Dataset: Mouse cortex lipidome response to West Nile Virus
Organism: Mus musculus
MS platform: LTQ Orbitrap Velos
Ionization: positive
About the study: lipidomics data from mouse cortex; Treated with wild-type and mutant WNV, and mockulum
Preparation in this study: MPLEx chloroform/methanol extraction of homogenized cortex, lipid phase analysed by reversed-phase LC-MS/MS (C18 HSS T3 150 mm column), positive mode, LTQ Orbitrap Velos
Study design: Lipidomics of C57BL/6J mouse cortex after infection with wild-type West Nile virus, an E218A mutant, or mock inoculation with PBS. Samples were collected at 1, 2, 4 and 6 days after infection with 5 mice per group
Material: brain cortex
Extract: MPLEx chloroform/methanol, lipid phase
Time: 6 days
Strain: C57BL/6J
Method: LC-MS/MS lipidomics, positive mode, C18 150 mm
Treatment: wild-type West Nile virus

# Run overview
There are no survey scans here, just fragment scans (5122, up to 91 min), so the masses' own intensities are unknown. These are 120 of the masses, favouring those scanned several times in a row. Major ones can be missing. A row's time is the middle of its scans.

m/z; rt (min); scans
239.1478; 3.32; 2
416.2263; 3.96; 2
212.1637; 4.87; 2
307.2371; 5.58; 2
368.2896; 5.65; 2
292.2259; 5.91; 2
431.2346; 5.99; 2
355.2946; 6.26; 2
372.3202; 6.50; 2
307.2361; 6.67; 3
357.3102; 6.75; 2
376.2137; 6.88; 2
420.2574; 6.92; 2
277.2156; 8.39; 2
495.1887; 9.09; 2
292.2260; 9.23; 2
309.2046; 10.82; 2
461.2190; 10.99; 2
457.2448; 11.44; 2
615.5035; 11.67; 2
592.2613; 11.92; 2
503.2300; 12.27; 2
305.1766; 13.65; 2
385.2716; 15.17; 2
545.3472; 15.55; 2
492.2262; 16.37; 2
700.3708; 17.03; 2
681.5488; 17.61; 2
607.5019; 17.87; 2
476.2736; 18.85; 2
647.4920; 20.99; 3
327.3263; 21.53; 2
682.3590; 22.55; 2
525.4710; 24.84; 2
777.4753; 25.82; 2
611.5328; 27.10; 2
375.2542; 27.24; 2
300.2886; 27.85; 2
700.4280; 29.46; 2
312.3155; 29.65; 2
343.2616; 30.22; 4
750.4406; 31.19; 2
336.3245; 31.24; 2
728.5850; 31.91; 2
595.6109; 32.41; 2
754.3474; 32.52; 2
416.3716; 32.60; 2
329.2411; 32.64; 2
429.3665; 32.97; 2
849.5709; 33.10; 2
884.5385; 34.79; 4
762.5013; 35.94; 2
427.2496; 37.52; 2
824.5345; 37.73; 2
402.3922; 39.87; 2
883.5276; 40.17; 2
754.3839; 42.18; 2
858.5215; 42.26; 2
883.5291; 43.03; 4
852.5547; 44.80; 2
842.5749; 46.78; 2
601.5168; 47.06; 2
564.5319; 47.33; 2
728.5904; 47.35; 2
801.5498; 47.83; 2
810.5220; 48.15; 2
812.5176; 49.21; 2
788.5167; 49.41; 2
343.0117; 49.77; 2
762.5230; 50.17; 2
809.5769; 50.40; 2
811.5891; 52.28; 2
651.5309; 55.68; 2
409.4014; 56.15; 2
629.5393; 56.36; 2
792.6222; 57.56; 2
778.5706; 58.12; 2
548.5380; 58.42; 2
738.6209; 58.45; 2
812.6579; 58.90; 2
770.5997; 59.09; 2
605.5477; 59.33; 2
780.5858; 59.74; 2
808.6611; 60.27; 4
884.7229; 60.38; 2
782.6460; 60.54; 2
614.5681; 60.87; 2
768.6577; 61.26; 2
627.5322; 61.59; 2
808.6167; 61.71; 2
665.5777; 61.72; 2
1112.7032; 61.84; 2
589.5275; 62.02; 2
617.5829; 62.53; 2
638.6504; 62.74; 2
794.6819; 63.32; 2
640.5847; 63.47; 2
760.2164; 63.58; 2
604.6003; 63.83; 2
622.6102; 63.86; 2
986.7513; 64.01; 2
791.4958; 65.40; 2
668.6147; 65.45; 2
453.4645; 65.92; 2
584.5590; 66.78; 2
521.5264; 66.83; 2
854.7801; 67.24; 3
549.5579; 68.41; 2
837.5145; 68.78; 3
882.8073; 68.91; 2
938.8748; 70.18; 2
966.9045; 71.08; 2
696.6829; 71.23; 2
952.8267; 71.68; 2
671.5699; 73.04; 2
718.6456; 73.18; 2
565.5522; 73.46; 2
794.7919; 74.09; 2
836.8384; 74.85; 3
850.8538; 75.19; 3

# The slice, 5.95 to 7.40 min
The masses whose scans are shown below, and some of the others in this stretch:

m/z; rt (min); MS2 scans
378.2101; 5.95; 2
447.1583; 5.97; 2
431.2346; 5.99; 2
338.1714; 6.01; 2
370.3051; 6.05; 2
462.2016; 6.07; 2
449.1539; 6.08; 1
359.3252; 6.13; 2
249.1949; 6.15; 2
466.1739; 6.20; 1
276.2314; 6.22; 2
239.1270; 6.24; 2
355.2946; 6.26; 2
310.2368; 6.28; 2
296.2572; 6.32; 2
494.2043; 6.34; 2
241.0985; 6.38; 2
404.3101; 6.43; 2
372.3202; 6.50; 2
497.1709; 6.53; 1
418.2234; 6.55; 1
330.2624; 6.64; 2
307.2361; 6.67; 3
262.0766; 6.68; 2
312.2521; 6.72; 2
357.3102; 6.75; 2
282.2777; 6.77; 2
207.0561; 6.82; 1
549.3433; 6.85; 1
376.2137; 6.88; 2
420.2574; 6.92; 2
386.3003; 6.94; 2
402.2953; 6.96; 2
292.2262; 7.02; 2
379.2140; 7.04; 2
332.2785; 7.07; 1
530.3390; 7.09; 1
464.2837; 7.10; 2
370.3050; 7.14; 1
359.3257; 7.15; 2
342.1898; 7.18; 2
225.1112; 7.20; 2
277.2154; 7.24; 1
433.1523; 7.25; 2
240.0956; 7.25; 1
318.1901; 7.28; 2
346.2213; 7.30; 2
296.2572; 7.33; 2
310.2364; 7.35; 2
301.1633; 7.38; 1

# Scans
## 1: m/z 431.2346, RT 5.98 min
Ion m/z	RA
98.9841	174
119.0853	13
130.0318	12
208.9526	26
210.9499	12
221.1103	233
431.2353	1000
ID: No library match. No confident formula. Low-mass fragments fit 119.0853 C9H11+.

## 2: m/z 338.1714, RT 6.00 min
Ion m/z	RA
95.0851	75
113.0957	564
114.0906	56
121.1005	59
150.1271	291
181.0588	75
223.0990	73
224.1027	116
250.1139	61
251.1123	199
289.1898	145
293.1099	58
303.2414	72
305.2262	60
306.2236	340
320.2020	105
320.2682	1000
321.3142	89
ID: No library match. No confident formula. Low-mass fragments fit 150.1271 C10H16N+, 121.1005 C9H13+, 113.0957 C7H13O+, 95.0851 C7H11+.

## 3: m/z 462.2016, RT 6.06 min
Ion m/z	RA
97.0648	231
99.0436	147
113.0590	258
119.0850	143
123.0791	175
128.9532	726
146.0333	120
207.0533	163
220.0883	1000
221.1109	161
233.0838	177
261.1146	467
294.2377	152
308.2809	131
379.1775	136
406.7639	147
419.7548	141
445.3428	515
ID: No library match. No confident formula. Low-mass fragments fit 119.0850 C9H11+, 97.0648 C6H9O+.

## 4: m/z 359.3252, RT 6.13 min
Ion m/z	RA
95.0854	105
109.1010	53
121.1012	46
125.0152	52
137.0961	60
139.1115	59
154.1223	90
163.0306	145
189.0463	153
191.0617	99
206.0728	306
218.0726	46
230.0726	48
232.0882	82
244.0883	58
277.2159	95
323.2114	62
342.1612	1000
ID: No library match. No confident formula. Low-mass fragments fit 154.1223 C9H16NO+, 139.1115 C9H15O+, 137.0961 C9H13O+, 109.1010 C8H13+, 95.0854 C7H11+.

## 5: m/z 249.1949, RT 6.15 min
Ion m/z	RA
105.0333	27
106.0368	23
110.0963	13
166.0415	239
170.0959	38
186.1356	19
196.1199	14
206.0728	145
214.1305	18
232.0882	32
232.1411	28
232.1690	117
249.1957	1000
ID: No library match. No confident formula. Mass differences fit NH3 to 232.1690. Low-mass fragments fit 110.0963 C7H12N+.

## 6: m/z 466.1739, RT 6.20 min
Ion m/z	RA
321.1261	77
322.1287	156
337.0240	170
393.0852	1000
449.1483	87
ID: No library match. No confident formula.

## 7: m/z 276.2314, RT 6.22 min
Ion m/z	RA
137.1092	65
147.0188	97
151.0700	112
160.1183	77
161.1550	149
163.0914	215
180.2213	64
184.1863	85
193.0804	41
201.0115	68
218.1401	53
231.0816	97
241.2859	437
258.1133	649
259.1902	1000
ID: Ion formula C18H30NO+; adduct and structure open. A better scan would help confirm this. Much of the strong signal is not assigned to this ion.

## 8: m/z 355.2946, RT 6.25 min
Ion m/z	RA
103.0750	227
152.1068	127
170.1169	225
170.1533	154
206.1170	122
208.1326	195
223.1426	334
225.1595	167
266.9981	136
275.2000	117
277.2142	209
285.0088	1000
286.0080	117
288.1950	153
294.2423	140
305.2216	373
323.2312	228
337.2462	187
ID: Best ion formula, uncertain: C20H39N2O3+. A better scan would help confirm this.

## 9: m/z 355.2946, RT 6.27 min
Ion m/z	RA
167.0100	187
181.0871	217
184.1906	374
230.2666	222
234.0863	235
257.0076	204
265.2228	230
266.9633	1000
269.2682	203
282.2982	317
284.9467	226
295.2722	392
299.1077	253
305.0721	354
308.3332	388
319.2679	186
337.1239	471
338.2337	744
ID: Best ion formula, uncertain: C20H39N2O3+. A better scan would help confirm this.

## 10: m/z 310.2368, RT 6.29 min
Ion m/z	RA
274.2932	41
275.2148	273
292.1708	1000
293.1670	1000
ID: Ion formula C18H32NO3+; adduct and structure open. A better scan would help confirm this. Much of the strong signal is not assigned to this ion.

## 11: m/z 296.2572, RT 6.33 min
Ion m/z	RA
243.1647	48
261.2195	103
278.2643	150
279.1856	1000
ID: Ion formula C18H34NO2+; adduct and structure open. A better scan would help confirm this. Much of the strong signal is not assigned to this ion.

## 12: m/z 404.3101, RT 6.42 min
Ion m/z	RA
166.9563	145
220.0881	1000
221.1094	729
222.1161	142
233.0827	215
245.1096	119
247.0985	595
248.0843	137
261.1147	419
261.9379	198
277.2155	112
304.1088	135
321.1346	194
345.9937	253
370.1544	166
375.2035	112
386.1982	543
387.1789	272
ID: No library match. No confident formula.

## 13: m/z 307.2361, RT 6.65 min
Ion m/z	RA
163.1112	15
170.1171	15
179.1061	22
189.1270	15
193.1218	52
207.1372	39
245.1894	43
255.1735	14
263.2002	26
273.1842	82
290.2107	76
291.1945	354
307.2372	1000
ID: Ion formula C18H31N2O2+; adduct and structure open. A better scan would help confirm this.

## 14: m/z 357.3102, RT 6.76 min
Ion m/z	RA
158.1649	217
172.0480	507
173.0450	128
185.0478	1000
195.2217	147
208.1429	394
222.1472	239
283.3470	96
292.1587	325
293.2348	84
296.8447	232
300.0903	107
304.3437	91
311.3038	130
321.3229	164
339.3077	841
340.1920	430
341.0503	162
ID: Best ion formula, uncertain: C20H41N2O3+. A better scan would help confirm this. Much of the strong signal is not assigned to this ion.

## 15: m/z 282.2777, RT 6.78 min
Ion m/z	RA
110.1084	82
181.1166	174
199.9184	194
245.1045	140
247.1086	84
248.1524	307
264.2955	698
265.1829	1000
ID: Best ion formula, uncertain: C18H36NO+. Much of the strong signal is not assigned to this ion.

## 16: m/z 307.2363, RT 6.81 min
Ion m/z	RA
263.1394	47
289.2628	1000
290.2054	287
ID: Best ion formula, uncertain: C18H31N2O2+.

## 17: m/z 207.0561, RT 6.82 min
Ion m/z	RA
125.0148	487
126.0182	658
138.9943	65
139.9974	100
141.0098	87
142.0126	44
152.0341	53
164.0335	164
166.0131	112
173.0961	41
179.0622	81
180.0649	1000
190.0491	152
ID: Likely calcium adduct ion: CaC6H16N2OCl+.

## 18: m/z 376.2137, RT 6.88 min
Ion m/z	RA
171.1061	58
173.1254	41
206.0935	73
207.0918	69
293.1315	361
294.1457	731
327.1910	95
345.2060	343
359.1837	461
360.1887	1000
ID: Best ion formula, uncertain: C21H31ClN3O+. A better scan would help confirm this.

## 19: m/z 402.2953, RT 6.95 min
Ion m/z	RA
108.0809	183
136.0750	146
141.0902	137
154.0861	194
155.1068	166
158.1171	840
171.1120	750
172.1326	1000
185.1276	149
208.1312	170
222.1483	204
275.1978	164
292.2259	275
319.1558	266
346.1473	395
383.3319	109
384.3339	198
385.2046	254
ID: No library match. No confident formula. Low-mass fragments fit 158.1171 C8H16NO2+, 155.1068 C9H15O2+, 154.0861 C8H12NO2+, 108.0809 C7H10N+.

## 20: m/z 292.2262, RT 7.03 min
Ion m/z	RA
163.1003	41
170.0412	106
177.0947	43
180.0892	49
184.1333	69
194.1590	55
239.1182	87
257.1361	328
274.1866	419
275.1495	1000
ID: Ion formula C18H30NO2+; adduct and structure open. A better scan would help confirm this. Much of the strong signal is not assigned to this ion.

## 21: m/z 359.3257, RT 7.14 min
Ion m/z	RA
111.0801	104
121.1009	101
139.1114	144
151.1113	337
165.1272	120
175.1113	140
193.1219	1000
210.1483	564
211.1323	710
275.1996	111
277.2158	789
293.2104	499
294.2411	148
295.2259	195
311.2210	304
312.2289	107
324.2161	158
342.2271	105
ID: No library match. No confident formula. Low-mass fragments fit 151.1113 C10H15O+, 139.1114 C9H15O+, 121.1009 C9H13+, 111.0801 C7H11O+.

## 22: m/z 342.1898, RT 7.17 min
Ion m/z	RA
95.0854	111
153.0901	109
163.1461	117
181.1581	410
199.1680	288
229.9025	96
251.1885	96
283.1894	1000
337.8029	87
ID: Best ion formula, uncertain: C17H28NO6+. A better scan would help confirm this.
Peaks:
95.0854 = C7H11+
153.0901 = C9H13O2+ loss of C8H15NO4
181.1581 = C12H21O+ loss of C5H7NO5
199.1680 = C12H23O2+ loss of C5H5NO4
283.1894 = C16H27O4+ loss of CHNO2

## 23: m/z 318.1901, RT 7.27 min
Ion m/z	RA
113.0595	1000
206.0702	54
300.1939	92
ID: Best ion formula, uncertain: C15H28NO6+. A better scan would help confirm this.
Peaks:
113.0595 = C6H9O2+

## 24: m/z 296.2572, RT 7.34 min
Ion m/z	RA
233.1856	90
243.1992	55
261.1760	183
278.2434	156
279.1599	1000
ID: Ion formula C18H34NO2+; adduct and structure open. A better scan would help confirm this. Much of the strong signal is not assigned to this ion.

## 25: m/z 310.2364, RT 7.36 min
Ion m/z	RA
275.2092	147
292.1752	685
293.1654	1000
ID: Best ion formula, uncertain: C18H32NO3+. Another ion of the same compound would help confirm this. Much of the strong signal is not assigned to this ion.

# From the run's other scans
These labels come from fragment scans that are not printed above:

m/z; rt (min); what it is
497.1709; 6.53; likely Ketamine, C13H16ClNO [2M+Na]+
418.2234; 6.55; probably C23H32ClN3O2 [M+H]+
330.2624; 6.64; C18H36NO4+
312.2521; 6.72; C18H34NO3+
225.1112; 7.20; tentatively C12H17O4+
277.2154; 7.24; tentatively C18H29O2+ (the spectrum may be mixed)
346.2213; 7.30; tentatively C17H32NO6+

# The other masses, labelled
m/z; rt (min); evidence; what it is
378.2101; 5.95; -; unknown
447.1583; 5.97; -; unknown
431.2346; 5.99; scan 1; unknown
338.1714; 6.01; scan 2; unknown
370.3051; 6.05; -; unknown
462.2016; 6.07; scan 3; unknown
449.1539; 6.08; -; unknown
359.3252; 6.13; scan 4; unknown
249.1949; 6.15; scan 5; unknown
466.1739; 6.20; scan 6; unknown
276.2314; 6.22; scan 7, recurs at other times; probably C18H30NO+ (the spectrum may be mixed) (perhaps background, or a peak's tail)
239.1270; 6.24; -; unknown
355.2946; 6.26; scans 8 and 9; tentatively C20H39N2O3+
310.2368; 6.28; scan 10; probably C18H32NO3+ (the spectrum may be mixed)
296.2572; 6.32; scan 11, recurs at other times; probably C18H34NO2+ (the spectrum may be mixed) (perhaps background, or a peak's tail)
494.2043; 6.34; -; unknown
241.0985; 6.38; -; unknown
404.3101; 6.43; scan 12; unknown
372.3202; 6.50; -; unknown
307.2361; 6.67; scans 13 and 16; probably C18H31N2O2+
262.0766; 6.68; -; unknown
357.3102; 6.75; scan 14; tentatively C20H41N2O3+ (the spectrum may be mixed)
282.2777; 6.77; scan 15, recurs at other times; tentatively C18H36NO+ (the spectrum may be mixed) (perhaps background, or a peak's tail)
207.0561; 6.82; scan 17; probably a calcium adduct ion
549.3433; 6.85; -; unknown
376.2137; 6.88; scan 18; tentatively C21H31ClN3O+
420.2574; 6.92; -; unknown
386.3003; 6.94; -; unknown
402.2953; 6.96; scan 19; unknown
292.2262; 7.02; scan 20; probably C18H30NO2+ (the spectrum may be mixed)
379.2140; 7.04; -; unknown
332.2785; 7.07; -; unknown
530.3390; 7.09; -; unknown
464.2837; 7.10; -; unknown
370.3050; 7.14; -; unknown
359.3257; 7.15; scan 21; unknown
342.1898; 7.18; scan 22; tentatively C17H28NO6+
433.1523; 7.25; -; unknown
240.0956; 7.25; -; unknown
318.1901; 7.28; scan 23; tentatively C15H28NO6+
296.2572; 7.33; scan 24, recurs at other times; probably C18H34NO2+ (the spectrum may be mixed) (perhaps background, or a peak's tail)
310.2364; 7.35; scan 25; tentatively C18H32NO3+ (the spectrum may be mixed)
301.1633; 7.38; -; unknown